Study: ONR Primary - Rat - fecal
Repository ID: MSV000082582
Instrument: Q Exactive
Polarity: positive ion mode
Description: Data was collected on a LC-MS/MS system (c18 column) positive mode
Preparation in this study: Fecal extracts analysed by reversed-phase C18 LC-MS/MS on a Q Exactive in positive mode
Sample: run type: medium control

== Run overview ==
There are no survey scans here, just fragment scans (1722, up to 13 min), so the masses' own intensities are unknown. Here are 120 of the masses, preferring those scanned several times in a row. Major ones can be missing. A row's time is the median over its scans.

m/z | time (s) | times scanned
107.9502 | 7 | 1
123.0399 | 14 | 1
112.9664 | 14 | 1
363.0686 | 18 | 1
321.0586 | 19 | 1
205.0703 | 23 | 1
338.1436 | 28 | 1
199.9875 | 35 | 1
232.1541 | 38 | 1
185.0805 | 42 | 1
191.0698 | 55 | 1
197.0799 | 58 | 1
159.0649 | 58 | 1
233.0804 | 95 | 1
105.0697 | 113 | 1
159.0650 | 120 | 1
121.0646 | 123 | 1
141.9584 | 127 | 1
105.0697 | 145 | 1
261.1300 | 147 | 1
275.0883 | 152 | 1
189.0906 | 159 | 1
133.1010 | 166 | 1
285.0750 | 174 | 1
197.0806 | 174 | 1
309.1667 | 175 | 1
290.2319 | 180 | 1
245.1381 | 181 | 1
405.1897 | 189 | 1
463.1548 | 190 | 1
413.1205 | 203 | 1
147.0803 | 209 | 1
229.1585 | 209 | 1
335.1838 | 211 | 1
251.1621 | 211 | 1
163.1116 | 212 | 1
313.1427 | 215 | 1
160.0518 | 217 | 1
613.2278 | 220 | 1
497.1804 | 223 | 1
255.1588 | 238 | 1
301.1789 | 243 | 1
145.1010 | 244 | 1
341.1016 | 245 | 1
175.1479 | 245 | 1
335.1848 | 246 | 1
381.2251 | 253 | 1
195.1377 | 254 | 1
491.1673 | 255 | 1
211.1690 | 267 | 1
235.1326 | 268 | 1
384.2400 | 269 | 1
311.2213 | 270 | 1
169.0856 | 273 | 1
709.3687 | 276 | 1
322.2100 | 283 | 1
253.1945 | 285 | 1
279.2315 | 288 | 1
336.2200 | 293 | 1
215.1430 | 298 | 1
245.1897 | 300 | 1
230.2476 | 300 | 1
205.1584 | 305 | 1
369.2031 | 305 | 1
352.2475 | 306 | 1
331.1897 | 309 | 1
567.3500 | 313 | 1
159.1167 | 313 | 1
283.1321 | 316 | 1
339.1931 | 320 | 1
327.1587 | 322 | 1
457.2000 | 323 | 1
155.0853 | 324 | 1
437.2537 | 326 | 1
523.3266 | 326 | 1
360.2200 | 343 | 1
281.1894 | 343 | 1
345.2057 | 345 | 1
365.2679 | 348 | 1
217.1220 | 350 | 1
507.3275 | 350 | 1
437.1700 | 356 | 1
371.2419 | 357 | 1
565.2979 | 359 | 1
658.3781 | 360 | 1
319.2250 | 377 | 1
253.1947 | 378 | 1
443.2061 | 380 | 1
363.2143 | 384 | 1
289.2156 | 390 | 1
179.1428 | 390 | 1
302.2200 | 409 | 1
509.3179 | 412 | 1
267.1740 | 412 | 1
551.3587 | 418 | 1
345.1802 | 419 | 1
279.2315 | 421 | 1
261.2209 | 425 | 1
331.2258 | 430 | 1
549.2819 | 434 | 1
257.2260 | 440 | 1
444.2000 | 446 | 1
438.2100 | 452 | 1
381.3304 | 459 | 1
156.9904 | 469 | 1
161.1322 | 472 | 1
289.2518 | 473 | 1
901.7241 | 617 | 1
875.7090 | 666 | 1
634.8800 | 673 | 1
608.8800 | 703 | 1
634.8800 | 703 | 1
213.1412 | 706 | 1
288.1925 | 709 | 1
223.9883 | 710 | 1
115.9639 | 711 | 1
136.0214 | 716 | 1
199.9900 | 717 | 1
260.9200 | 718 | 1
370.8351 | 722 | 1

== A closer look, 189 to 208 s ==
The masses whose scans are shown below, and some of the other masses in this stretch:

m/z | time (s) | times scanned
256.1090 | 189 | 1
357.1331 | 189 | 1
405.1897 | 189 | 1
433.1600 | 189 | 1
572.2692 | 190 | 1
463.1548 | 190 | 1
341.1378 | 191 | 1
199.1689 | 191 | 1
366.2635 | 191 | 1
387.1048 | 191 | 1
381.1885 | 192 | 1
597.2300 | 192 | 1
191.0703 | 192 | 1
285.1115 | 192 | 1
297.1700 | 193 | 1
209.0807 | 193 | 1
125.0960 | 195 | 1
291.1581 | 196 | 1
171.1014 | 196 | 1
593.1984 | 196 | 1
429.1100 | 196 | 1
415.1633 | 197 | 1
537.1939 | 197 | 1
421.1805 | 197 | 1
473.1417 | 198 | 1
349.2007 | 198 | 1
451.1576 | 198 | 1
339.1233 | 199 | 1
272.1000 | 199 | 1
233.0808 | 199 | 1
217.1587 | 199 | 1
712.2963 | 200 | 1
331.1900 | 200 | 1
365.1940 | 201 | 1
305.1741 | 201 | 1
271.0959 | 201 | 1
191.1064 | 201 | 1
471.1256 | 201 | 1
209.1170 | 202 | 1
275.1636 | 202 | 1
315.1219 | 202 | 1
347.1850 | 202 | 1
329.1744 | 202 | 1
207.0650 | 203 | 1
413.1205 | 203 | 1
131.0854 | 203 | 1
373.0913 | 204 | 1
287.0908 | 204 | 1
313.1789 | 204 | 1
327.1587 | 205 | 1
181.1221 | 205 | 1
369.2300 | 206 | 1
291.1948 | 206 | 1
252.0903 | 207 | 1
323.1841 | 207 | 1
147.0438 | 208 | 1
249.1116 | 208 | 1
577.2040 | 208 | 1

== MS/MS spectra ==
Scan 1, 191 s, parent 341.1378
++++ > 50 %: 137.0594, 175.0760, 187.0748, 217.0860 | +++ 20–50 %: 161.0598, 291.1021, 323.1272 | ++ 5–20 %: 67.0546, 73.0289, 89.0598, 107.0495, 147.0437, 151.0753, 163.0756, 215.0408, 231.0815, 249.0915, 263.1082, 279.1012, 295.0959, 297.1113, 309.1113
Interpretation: Composition C20H21O5+; not identified further.
Annotated peaks:
323.1272: C20H19O4+ (loss of H2O)
309.1113: C19H17O4+ (loss of CH4O)
297.1113: C18H17O4+ (loss of C2H4O)
295.0959: C18H15O4+ (loss of C2H6O)
291.1021: C19H15O3+
279.1012: C18H15O3+ (loss of C2H6O2)
249.0915: C17H13O2+ (loss of C3H8O3)
217.0860: C13H13O3+ (loss of C7H8O2)
187.0748: C12H11O2+ (loss of C8H10O3)
175.0760: C11H11O2+ (loss of C9H10O3)
163.0756: C10H11O2+ (loss of C10H10O3)
161.0598: C10H9O2+ (loss of C10H12O3)
151.0753: C9H11O2+ (loss of C11H10O3)
147.0437: C9H7O2+ (loss of C11H14O3)
137.0594: C8H9O2+
107.0495: C7H7O+
73.0289: C3H5O2+
67.0546: C5H7+

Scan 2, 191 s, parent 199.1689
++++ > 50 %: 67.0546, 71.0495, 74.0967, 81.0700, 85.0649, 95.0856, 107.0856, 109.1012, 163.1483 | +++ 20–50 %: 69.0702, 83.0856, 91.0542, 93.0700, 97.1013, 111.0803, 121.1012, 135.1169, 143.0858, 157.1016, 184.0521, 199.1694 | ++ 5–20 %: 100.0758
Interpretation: Ion C12H23O2+, likely [M+H]+ of C12H22O2; structure open.
Annotated peaks:
199.1694: precursor
163.1483: C12H19+ (loss of 2 H2O)
135.1169: C10H15+
121.1012: C9H13+
111.0803: C7H11O+ (loss of C5H12O)
109.1012: C8H13+ (loss of C4H10O2)
107.0856: C8H11+
97.1013: C7H13+ (loss of C5H10O2)
95.0856: C7H11+ (loss of C5H12O2)
93.0700: C7H9+
91.0542: C7H7+
85.0649: C5H9O+ (loss of C7H14O)
83.0856: C6H11+ (loss of C6H12O2)
81.0700: C6H9+ (loss of C6H14O2)
71.0495: C4H7O+ (loss of C8H16O)
69.0702: C5H9+ (loss of C7H14O2)
67.0546: C5H7+ (loss of C7H16O2)

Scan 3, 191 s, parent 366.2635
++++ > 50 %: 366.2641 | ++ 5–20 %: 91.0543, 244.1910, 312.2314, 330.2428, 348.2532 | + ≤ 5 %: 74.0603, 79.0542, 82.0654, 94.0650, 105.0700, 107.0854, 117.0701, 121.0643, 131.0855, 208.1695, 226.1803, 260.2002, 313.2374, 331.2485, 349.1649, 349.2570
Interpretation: Ion C21H36NO4+, likely [M+H]+ of C21H35NO4; structure open.
Annotated peaks:
366.2641: precursor
348.2532: C21H34NO3+ (loss of H2O)
330.2428: C21H32NO2+ (loss of 2 H2O)
312.2314: C21H30NO+ (loss of 3 H2O)
260.2002: C17H26NO+ (loss of C4H10O3)
244.1910: C13H26NO3+ (loss of C8H10O)
226.1803: C13H24NO2+ (loss of C8H12O2)
208.1695: C13H22NO+ (loss of C8H14O3)
131.0855: C10H11+
121.0643: C8H9O+
117.0701: C9H9+
107.0854: C8H11+
105.0700: C8H9+
94.0650: C6H8N+
91.0543: C7H7+
82.0654: C5H8N+
79.0542: C6H7+
74.0603: C3H8NO+

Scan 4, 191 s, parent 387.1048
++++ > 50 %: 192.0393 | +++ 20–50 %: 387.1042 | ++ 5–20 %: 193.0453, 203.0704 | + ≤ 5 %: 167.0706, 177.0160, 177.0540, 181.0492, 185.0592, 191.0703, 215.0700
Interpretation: Ion C18H20NaO8+, likely [M+Na]+ of C18H20O8; structure open.
Annotated peaks:
387.1042: precursor
203.0704: C12H11O3+ (loss of C6H9NaO5)
192.0393: C8H9NaO4+•
177.0160: C7H6NaO4+

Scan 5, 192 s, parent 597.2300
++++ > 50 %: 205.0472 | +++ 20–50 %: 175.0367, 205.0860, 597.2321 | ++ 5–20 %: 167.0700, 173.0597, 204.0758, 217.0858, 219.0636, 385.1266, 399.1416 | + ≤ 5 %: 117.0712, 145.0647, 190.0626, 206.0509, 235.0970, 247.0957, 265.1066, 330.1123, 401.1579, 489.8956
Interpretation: Ion C30H38NaO11+, likely [M+Na]+ of C30H38O11; structure open. Class: Dibenzylbutane lignans.
Annotated peaks:
597.2321: precursor
399.1416: C20H24NaO7+ (loss of C10H14O4)
385.1266: C19H22NaO7+
265.1066: C14H17O5+
219.0636: C10H12NaO4+
217.0858: C13H13O3+
205.0860: C12H13O3+
205.0472: C9H10NaO4+
175.0367: C8H8NaO3+
173.0597: C11H9O2+
167.0700: C9H11O3+

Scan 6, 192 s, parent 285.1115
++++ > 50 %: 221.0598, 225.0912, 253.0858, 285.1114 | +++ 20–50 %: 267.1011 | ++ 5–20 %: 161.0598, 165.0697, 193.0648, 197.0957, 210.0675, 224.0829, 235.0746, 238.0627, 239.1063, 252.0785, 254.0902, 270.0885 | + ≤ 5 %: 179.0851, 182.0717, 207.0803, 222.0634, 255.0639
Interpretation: Composition C17H17O4+; not identified further.
Annotated peaks:
285.1114: precursor
267.1011: C17H15O3+ (loss of H2O)
253.0858: C16H13O3+ (loss of CH4O)
239.1063: C16H15O2+ (loss of CH2O2)
235.0746: C16H11O2+
225.0912: C15H13O2+ (loss of C2H4O2)
221.0598: C15H9O2+
210.0675: C14H10O2+•
207.0803: C15H11O+ (loss of C2H6O3)
197.0957: C14H13O+ (loss of C3H4O3)
193.0648: C14H9O+ (loss of C3H8O3)
179.0851: C14H11+ (loss of C3H6O4)
165.0697: C13H9+ (loss of C4H8O4)
161.0598: C10H9O2+ (loss of C7H8O2)

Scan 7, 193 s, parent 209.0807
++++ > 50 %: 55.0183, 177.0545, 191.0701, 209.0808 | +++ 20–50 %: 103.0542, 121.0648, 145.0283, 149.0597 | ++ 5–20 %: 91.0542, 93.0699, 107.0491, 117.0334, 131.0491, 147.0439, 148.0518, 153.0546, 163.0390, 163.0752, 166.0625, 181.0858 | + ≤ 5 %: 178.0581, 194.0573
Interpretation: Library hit: Sinapaldehyde; C11H12O4; [M+H]+; COc1cc(C=CC=O)cc(OC)c1O. Stereochemistry is not determined. (Benzenoids > Phenols).
Annotated peaks:
209.0808: precursor
191.0701: C11H11O3+ (loss of H2O)
177.0545: C10H9O3+ feruloyl acylium
153.0546: C8H9O3+ from *c1cc(OC)c(O)c(OC)c1
149.0597: C9H9O2+ (loss of C2H4O2)
147.0439: C9H7O2+ coumaroyl acylium
145.0283: C9H5O2+
131.0491: C9H7O+ (loss of C2H6O3)
121.0648: C8H9O+ (loss of C3H4O3)
117.0334: C8H5O+ (loss of C3H8O3)
107.0491: C7H7O+ (loss of C4H6O3)
103.0542: C8H7+ (loss of C3H6O4)
93.0699: C7H9+ (loss of C4H4O4)
91.0542: C7H7+ benzyl/tropylium
55.0183: C3H3O+ (loss of C8H10O3)

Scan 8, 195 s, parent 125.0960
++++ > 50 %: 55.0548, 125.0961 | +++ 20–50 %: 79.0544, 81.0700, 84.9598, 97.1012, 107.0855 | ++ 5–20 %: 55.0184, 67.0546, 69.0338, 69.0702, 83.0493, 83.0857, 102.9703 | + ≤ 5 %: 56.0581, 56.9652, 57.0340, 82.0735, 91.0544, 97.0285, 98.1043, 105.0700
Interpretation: Composition C8H13O+; not identified further.
Annotated peaks:
125.0961: precursor
107.0855: C8H11+ (loss of H2O)
97.1012: C7H13+ (loss of CO)
83.0857: C6H11+ (loss of C2H2O)
83.0493: C5H7O+ (loss of C3H6)
81.0700: C6H9+ (loss of C2H4O)
79.0544: C6H7+ (loss of C2H6O)
69.0702: C5H9+ (loss of C3H4O)
69.0338: C4H5O+ (loss of C4H8)
67.0546: C5H7+ (loss of C3H6O)
55.0548: C4H7+ (loss of C4H6O)
55.0184: C3H3O+ (loss of C5H10)

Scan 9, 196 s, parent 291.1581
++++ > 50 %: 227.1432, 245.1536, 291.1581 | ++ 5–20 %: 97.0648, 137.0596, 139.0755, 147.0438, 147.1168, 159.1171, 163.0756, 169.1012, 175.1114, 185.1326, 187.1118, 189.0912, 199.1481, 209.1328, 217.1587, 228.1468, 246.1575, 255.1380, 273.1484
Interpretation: Ion C17H23O4+, likely [M+H]+ of C17H22O4; structure open.
Annotated peaks:
291.1581: precursor
273.1484: C17H21O3+ (loss of H2O)
255.1380: C17H19O2+ (loss of 2 H2O)
245.1536: C16H21O2+ (loss of CH2O2)
227.1432: C16H19O+ (loss of CH2O2 + H2O)
217.1587: C15H21O+ (loss of C2H2O3)
209.1328: C16H17+
199.1481: C15H19+ (loss of C2H4O4)
189.0912: C12H13O2+ (loss of C5H10O2)
187.1118: C13H15O+ (loss of C4H8O3)
185.1326: C14H17+ (loss of C3H6O4)
175.1114: C12H15O+ (loss of C5H8O3)
169.1012: C13H13+ (loss of C4H10O4)
163.0756: C10H11O2+ (loss of C7H12O2)
159.1171: C12H15+ (loss of C5H8O4)
147.1168: C11H15+ (loss of C6H8O4)
147.0438: C9H7O2+ (loss of C8H16O2)
139.0755: C8H11O2+ (loss of C9H12O2)
137.0596: C8H9O2+ (loss of C9H14O2)
97.0648: C6H9O+ (loss of C11H14O3)

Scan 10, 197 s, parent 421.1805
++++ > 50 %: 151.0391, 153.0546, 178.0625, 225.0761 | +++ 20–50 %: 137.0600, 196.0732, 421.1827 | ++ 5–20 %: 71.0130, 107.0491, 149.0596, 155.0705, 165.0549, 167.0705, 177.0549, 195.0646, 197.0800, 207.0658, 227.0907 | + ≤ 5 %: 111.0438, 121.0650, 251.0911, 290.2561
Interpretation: By mass alone: 167.0705 C9H11O3+, 155.0705 C8H11O3+, 153.0546 C8H9O3+, 137.0600 C8H9O2+, 107.0491 C7H7O+, 71.0130 C3H3O2+.

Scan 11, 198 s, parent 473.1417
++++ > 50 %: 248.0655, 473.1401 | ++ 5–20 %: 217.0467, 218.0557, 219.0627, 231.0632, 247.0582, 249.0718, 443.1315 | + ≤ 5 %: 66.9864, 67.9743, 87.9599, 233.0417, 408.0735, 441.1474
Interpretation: Composition C22H26NaO10+; not identified further. Class: Organooxygen compounds.
Annotated peaks:
473.1401: precursor
443.1315: C21H24NaO9+ (loss of CH2O)
248.0655: C11H13NaO5+•
247.0582: C11H12NaO5+
233.0417: C10H10NaO5+
231.0632: C11H12NaO4+
219.0627: C10H12NaO4+
218.0557: C10H11NaO4+•
217.0467: C10H10NaO4+

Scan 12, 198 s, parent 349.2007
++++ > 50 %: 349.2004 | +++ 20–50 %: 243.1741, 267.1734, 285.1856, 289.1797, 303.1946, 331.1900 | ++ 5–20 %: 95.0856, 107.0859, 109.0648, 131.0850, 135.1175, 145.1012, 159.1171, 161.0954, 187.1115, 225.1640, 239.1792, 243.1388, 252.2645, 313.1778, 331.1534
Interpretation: Composition C20H29O5+; not identified further.
Annotated peaks:
349.2004: precursor
331.1900: C20H27O4+ (loss of H2O)
303.1946: C19H27O3+ (loss of CH2O2)
289.1797: C18H25O3+ (loss of C2H4O2)
285.1856: C19H25O2+ (loss of CH2O2 + H2O)
267.1734: C19H23O+
243.1741: C17H23O+ (loss of C3H6O4)
243.1388: C16H19O2+ (loss of C4H10O3)
239.1792: C18H23+ (loss of C2H6O5)
225.1640: C17H21+ (loss of C3H8O5)
187.1115: C13H15O+ (loss of C7H14O4)
161.0954: C11H13O+ (loss of C9H16O4)
159.1171: C12H15+ (loss of C8H14O5)
145.1012: C11H13+
135.1175: C10H15+
131.0850: C10H11+
109.0648: C7H9O+
107.0859: C8H11+
95.0856: C7H11+

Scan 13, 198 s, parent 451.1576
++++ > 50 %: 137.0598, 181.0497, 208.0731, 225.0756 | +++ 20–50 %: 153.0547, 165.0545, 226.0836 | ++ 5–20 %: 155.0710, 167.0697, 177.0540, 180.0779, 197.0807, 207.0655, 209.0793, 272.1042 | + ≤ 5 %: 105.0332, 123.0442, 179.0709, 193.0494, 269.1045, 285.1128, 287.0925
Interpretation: Composition C22H27O10+; not identified further. Class: Organooxygen compounds.
Annotated peaks:
285.1128: C17H17O4+ (loss of C5H10O6)
272.1042: C16H16O4+•
226.0836: C11H14O5+•
225.0756: C11H13O5+
208.0731: C11H12O4+•
207.0655: C11H11O4+
197.0807: C10H13O4+
193.0494: C10H9O4+
181.0497: C9H9O4+
179.0709: C10H11O3+
177.0540: C10H9O3+
167.0697: C9H11O3+
165.0545: C9H9O3+
155.0710: C8H11O3+
153.0547: C8H9O3+
137.0598: C8H9O2+
123.0442: C7H7O2+
105.0332: C7H5O+

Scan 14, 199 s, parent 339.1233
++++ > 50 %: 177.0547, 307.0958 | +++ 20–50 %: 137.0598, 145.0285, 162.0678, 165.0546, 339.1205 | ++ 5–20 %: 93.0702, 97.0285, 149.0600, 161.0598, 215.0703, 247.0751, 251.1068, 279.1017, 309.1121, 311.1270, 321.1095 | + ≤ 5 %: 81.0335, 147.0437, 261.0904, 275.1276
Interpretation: Composition C20H19O5+; not identified further.
Annotated peaks:
339.1205: precursor
311.1270: C19H19O4+ (loss of CO)
309.1121: C19H17O4+ (loss of CH2O)
307.0958: C19H15O4+ (loss of CH4O)
279.1017: C18H15O3+ (loss of C2H4O2)
261.0904: C18H13O2+ (loss of C2H6O3)
251.1068: C17H15O2+ (loss of C3H4O3)
247.0751: C17H11O2+ (loss of C3H8O3)
215.0703: C13H11O3+ (loss of C7H8O2)
177.0547: C10H9O3+ (loss of C10H10O2)
165.0546: C9H9O3+ (loss of C11H10O2)
162.0678: C10H10O2+•
161.0598: C10H9O2+ (loss of C10H10O3)
149.0600: C9H9O2+ (loss of C11H10O3)
147.0437: C9H7O2+ (loss of C11H12O3)
145.0285: C9H5O2+ (loss of C11H14O3)
137.0598: C8H9O2+
97.0285: C5H5O2+
93.0702: C7H9+
81.0335: C5H5O+

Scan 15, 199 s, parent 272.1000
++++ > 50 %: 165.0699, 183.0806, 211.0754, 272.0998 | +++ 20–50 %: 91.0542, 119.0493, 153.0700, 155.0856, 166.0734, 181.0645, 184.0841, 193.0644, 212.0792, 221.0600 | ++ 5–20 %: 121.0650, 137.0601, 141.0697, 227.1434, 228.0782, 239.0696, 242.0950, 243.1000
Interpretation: By mass alone: 137.0601 C8H9O2+, 121.0650 C8H9O+, 91.0542 C7H7+. Often a marker: 91.0542 (benzyl or tropylium); isomers are possible.

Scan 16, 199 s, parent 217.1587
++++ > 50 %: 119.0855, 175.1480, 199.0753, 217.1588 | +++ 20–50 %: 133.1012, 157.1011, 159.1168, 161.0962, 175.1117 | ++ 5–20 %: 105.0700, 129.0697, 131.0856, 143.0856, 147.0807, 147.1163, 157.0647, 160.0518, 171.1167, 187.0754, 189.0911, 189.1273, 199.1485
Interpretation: Composition C15H21O+; not identified further.
Annotated peaks:
217.1588: precursor
199.1485: C15H19+ (loss of H2O)
189.1273: C13H17O+ (loss of C2H4)
175.1480: C13H19+ (loss of C2H2O)
175.1117: C12H15O+ (loss of C3H6)
171.1167: C13H15+ (loss of C2H6O)
161.0962: C11H13O+ (loss of C4H8)
159.1168: C12H15+ (loss of C3H6O)
157.1011: C12H13+ (loss of C3H8O)
147.1163: C11H15+ (loss of C4H6O)
147.0807: C10H11O+ (loss of C5H10)
143.0856: C11H11+ (loss of C4H10O)
133.1012: C10H13+ (loss of C5H8O)
131.0856: C10H11+ (loss of C5H10O)
129.0697: C10H9+ (loss of C5H12O)
119.0855: C9H11+ (loss of C6H10O)
105.0700: C8H9+ (loss of C7H12O)

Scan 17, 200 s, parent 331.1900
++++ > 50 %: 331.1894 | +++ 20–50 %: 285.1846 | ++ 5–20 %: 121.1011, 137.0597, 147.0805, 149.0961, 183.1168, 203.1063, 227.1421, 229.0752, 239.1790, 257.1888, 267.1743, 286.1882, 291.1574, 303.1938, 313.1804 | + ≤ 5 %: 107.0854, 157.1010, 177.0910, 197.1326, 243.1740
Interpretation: Composition C20H27O4+; not identified further.
Annotated peaks:
331.1894: precursor
313.1804: C20H25O3+ (loss of H2O)
285.1846: C19H25O2+ (loss of CH2O2)
267.1743: C19H23O+ (loss of CH2O2 + H2O)
243.1740: C17H23O+ (loss of C3H4O3)
239.1790: C18H23+ (loss of C2H4O4)
227.1421: C16H19O+ (loss of C4H8O3)
203.1063: C13H15O2+ (loss of C7H12O2)
197.1326: C15H17+ (loss of C5H10O4)
183.1168: C14H15+ (loss of C6H12O4)
177.0910: C11H13O2+ (loss of C9H14O2)
157.1010: C12H13+ (loss of C8H14O4)
149.0961: C10H13O+ (loss of C10H14O3)
147.0805: C10H11O+ (loss of C10H16O3)
137.0597: C8H9O2+ (loss of C12H18O2)
121.1011: C9H13+
107.0854: C8H11+

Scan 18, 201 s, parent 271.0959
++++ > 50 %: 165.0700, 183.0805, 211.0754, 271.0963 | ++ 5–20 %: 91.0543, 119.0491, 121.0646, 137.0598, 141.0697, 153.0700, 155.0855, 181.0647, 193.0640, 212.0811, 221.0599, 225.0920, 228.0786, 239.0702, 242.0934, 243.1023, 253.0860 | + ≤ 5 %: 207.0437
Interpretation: Composition C16H15O4+; not identified further. Class: Stilbenes.
Annotated peaks:
271.0963: precursor
253.0860: C16H13O3+ (loss of H2O)
243.1023: C15H15O3+ (loss of CO)
242.0934: C15H14O3+•
239.0702: C15H11O3+ (loss of CH4O)
221.0599: C15H9O2+
211.0754: C14H11O2+ (loss of C2H4O2)
193.0640: C14H9O+ (loss of C2H6O3)
183.0805: C13H11O+ (loss of C3H4O3)
181.0647: C13H9O+ (loss of C3H6O3)
165.0700: C13H9+ (loss of C3H6O4)
155.0855: C12H11+ (loss of C4H4O4)
153.0700: C12H9+ (loss of C4H6O4)
141.0697: C11H9+ (loss of C5H6O4)
137.0598: C8H9O2+ (loss of C8H6O2)
121.0646: C8H9O+ (loss of C8H6O3)
119.0491: C8H7O+ (loss of C8H8O3)
91.0543: C7H7+ (loss of C9H8O4)

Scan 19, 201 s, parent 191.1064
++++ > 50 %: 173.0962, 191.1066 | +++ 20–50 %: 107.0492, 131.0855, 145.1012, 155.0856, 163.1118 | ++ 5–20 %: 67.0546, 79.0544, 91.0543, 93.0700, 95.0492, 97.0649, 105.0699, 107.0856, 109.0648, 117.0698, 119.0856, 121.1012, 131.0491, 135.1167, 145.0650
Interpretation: Composition C12H15O2+; not identified further.
Annotated peaks:
191.1066: precursor
173.0962: C12H13O+ (loss of H2O)
163.1118: C11H15O+ (loss of CO)
155.0856: C12H11+ (loss of 2 H2O)
145.1012: C11H13+ (loss of CH2O2)
145.0650: C10H9O+ (loss of C2H6O)
135.1167: C10H15+ (loss of C2O2)
131.0855: C10H11+ (loss of C2H4O2)
131.0491: C9H7O+ (loss of C3H8O)
121.1012: C9H13+ (loss of C3H2O2)
119.0856: C9H11+ (loss of C3H4O2)
117.0698: C9H9+ (loss of C3H6O2)
109.0648: C7H9O+ (loss of C5H6O)
107.0856: C8H11+ (loss of C4H4O2)
107.0492: C7H7O+ (loss of C5H8O)
105.0699: C8H9+ (loss of C4H6O2)
97.0649: C6H9O+ (loss of C6H6O)
95.0492: C6H7O+ (loss of C6H8O)
93.0700: C7H9+ (loss of C5H6O2)
91.0543: C7H7+ (loss of C5H8O2)
79.0544: C6H7+ (loss of C6H8O2)
67.0546: C5H7+ (loss of C7H8O2)

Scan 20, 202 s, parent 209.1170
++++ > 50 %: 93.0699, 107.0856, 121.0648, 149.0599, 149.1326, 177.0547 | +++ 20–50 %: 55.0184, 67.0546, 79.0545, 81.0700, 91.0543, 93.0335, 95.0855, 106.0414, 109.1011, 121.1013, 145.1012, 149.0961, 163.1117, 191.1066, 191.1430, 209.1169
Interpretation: A weak lead: FA 12:3;O2, C12H18O4, [M+H-H2O]+.
Annotated peaks:
209.1169: precursor
191.1066: C12H15O2+ (loss of H2O)
163.1117: C11H15O+ (loss of CH2O2)
149.0961: C10H13O+ (loss of C2H4O2)
149.0599: C9H9O2+ (loss of C3H8O)
145.1012: C11H13+ (loss of CH2O2 + H2O)
121.1013: C9H13+ (loss of C3H4O3)
121.0648: C8H9O+ (loss of C4H8O2)
109.1011: C8H13+ (loss of C4H4O3)
107.0856: C8H11+ (loss of C4H6O3)
106.0414: C7H6O+•
95.0855: C7H11+ (loss of C5H6O3)
93.0699: C7H9+ (loss of C5H8O3)
93.0335: C6H5O+ (loss of C6H12O2)
91.0543: C7H7+ (loss of C5H10O3)
81.0700: C6H9+ (loss of C6H8O3)
79.0545: C6H7+ (loss of C6H10O3)
67.0546: C5H7+ (loss of C7H10O3)
55.0184: C3H3O+ (loss of C9H14O2)

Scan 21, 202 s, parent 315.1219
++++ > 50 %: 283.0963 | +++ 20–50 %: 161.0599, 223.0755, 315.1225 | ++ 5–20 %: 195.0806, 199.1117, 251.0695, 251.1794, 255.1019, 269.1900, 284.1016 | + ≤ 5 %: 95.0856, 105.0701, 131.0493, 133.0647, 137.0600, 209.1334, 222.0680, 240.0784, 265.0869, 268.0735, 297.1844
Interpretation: Composition C18H19O5+; not identified further.
Annotated peaks:
315.1225: precursor
283.0963: C17H15O4+ (loss of CH4O)
265.0869: C17H13O3+
255.1019: C16H15O3+ (loss of C2H4O2)
251.0695: C16H11O3+
223.0755: C15H11O2+ (loss of C3H8O3)
199.1117: C14H15O+ (loss of C4H4O4)
195.0806: C14H11O+ (loss of C4H8O4)
161.0599: C10H9O2+ (loss of C8H10O3)
137.0600: C8H9O2+ (loss of C10H10O3)
133.0647: C9H9O+ (loss of C9H10O4)
105.0701: C8H9+

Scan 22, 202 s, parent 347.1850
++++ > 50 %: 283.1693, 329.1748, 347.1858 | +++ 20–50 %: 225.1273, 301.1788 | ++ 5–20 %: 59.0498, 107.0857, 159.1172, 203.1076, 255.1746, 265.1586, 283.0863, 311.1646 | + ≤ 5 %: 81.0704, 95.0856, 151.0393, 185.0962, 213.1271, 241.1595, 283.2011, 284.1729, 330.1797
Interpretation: Composition C20H27O5+; not identified further.
Annotated peaks:
347.1858: precursor
329.1748: C20H25O4+ (loss of H2O)
311.1646: C20H23O3+ (loss of 2 H2O)
301.1788: C19H25O3+ (loss of CH2O2)
283.1693: C19H23O2+ (loss of CH2O2 + H2O)
265.1586: C19H21O+
255.1746: C18H23O+ (loss of C2H4O4)
241.1595: C17H21O+ (loss of C3H6O4)
225.1273: C16H17O+ (loss of C4H10O4)
213.1271: C15H17O+ (loss of C5H10O4)
203.1076: C13H15O2+ (loss of C7H12O3)
185.0962: C13H13O+ (loss of C7H14O4)
159.1172: C12H15+ (loss of C8H12O5)
151.0393: C8H7O3+ (loss of C12H20O2)
107.0857: C8H11+
95.0856: C7H11+
81.0704: C6H9+
59.0498: C3H7O+

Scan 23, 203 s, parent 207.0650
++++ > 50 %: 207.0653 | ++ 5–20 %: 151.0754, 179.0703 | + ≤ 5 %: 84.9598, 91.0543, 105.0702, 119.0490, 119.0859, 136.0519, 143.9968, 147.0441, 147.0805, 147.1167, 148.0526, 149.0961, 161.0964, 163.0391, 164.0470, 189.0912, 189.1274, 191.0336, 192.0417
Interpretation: Composition C11H11O4+; not identified further.
Annotated peaks:
207.0653: precursor
192.0417: C10H8O4+•
191.0336: C10H7O4+ (loss of CH4)
179.0703: C10H11O3+ (loss of CO)
164.0470: C9H8O3+•
163.0391: C9H7O3+ (loss of C2H4O)
151.0754: C9H11O2+ (loss of C2O2)
148.0526: C9H8O2+•
147.0441: C9H7O2+ (loss of C2H4O2)
136.0519: C8H8O2+•
119.0859: C9H11+ (loss of C2O4)
119.0490: C8H7O+ (loss of C3H4O3)
105.0702: C8H9+ (loss of C3H2O4)
91.0543: C7H7+ (loss of C4H4O4)

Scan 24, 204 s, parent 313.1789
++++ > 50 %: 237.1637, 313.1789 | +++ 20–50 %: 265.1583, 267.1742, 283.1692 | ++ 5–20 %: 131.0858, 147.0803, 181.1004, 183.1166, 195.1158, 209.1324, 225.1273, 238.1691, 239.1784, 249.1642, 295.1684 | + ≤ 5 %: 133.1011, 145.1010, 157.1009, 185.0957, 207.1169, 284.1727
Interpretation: Composition C20H25O3+; not identified further.
Annotated peaks:
313.1789: precursor
295.1684: C20H23O2+ (loss of H2O)
283.1692: C19H23O2+ (loss of CH2O)
267.1742: C19H23O+ (loss of CH2O2)
265.1583: C19H21O+ (loss of CH4O2)
249.1642: C19H21+ (loss of CH2O2 + H2O)
237.1637: C18H21+ (loss of C2H4O3)
225.1273: C16H17O+ (loss of C4H8O2)
209.1324: C16H17+ (loss of C4H8O3)
207.1169: C16H15+ (loss of C4H10O3)
195.1158: C15H15+ (loss of C5H10O3)
185.0957: C13H13O+ (loss of C7H12O2)
183.1166: C14H15+ (loss of C6H10O3)
181.1004: C14H13+ (loss of C6H12O3)
157.1009: C12H13+ (loss of C8H12O3)
147.0803: C10H11O+ (loss of C10H14O2)
145.1010: C11H13+ (loss of C9H12O3)
133.1011: C10H13+ (loss of C10H12O3)
131.0858: C10H11+ (loss of C10H14O3)

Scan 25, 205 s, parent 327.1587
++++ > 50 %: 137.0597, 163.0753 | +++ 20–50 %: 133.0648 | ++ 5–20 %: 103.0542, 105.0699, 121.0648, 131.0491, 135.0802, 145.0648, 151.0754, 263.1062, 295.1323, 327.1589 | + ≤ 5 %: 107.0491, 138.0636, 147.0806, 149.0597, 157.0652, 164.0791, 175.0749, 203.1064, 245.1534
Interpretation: Composition C20H23O4+; not identified further.
Annotated peaks:
327.1589: precursor
295.1323: C19H19O3+ (loss of CH4O)
263.1062: C18H15O2+
175.0749: C11H11O2+ (loss of C9H12O2)
163.0753: C10H11O2+ (loss of C10H12O2)
151.0754: C9H11O2+ (loss of C11H12O2)
147.0806: C10H11O+ (loss of C10H12O3)
145.0648: C10H9O+ (loss of C10H14O3)
137.0597: C8H9O2+ (loss of C12H14O2)
135.0802: C9H11O+ (loss of C11H12O3)
133.0648: C9H9O+ (loss of C11H14O3)
131.0491: C9H7O+ (loss of C11H16O3)
121.0648: C8H9O+
105.0699: C8H9+
103.0542: C8H7+

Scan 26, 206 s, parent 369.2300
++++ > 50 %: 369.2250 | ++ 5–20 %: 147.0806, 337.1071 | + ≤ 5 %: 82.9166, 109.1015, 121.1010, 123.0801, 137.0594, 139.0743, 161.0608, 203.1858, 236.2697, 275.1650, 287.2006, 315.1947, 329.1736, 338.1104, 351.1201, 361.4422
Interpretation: By mass alone: 123.0801 C8H11O+, 121.1010 C9H13+, 109.1015 C8H13+.

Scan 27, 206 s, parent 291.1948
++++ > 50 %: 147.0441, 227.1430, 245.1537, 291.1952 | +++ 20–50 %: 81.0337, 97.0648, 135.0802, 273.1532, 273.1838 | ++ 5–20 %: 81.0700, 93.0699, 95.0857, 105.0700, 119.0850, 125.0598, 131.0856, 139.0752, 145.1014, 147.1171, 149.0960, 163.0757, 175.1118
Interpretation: Composition C18H27O3+; not identified further.
Annotated peaks:
291.1952: precursor
245.1537: C16H21O2+ (loss of C2H6O)
227.1430: C16H19O+
175.1118: C12H15O+ (loss of C6H12O2)
163.0757: C10H11O2+ (loss of C8H16O)
149.0960: C10H13O+ (loss of C8H14O2)
147.1171: C11H15+ (loss of C7H12O3)
147.0441: C9H7O2+ (loss of C9H20O)
145.1014: C11H13+ (loss of C7H14O3)
139.0752: C8H11O2+ (loss of C10H16O)
135.0802: C9H11O+ (loss of C9H16O2)
131.0856: C10H11+ (loss of C8H16O3)
125.0598: C7H9O2+ (loss of C11H18O)
119.0850: C9H11+ (loss of C9H16O3)
105.0700: C8H9+ (loss of C10H18O3)
97.0648: C6H9O+ (loss of C12H18O2)
95.0857: C7H11+ (loss of C11H16O3)
93.0699: C7H9+ (loss of C11H18O3)
81.0700: C6H9+
81.0337: C5H5O+

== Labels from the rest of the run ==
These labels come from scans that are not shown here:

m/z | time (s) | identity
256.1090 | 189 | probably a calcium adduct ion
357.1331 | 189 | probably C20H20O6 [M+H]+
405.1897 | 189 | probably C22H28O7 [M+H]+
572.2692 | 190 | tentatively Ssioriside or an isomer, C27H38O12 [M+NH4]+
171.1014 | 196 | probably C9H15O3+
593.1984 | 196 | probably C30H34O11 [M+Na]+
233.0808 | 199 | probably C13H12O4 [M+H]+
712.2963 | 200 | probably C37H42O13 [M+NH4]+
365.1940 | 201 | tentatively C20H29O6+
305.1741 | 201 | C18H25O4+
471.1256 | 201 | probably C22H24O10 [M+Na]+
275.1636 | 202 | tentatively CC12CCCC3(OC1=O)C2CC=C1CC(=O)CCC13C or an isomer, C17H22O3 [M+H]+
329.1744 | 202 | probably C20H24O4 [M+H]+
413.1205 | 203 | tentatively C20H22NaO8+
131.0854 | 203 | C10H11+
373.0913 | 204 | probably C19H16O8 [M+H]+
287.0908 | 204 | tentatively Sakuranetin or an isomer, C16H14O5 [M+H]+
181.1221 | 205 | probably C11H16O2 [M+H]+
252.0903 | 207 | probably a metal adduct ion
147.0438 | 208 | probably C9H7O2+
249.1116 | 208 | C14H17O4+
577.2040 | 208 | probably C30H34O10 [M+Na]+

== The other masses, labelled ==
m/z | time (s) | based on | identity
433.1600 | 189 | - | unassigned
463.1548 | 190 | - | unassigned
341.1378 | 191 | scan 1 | C20H21O5+
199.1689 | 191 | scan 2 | probably C12H22O2 [M+H]+
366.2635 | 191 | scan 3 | probably C21H35NO4 [M+H]+
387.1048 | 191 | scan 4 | probably C18H20O8 [M+Na]+
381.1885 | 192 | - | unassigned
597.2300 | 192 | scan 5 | probably C30H38O11 [M+Na]+
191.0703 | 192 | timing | probably [M+H-H2O]+ of the molecule that gives 209.0807 (putatively Sinapaldehyde)
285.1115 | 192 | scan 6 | C17H17O4+
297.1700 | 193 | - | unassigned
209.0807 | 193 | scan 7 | putatively Sinapaldehyde, C11H12O4 [M+H]+
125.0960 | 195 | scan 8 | C8H13O+
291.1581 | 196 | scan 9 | probably C17H22O4 [M+H]+
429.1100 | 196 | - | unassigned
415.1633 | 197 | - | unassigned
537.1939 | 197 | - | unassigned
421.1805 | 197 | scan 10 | unassigned
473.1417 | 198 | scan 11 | C22H26NaO10+
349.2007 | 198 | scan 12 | C20H29O5+
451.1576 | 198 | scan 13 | C22H27O10+
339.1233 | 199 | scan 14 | C20H19O5+
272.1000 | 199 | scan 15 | unassigned
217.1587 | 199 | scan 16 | C15H21O+
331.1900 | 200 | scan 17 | C20H27O4+
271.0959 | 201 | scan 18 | C16H15O4+
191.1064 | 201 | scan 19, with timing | probably [M+H-2H2O]+ of the molecule that gives 209.1170 (tentatively FA 12:3;O2)
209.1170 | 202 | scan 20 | tentatively FA 12:3;O2, C12H18O4 [M+H-H2O]+
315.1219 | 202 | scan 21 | C18H19O5+
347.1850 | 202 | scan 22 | C20H27O5+
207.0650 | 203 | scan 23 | C11H11O4+
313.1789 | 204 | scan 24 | C20H25O3+
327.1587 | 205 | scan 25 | C20H23O4+
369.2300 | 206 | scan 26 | unassigned
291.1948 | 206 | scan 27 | C18H27O3+
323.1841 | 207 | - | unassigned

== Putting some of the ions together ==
- At 193 s, 2 masses probably come from one molecule, putatively Sinapaldehyde (C11H12O4): 209.0807 [M+H]+ and 191.0703 [M+H-H2O]+.
- At 202 s, 2 masses probably come from one molecule, tentatively FA 12:3;O2 (C12H18O4): 209.1170 [M+H-H2O]+ and 191.1064 [M+H-2H2O]+.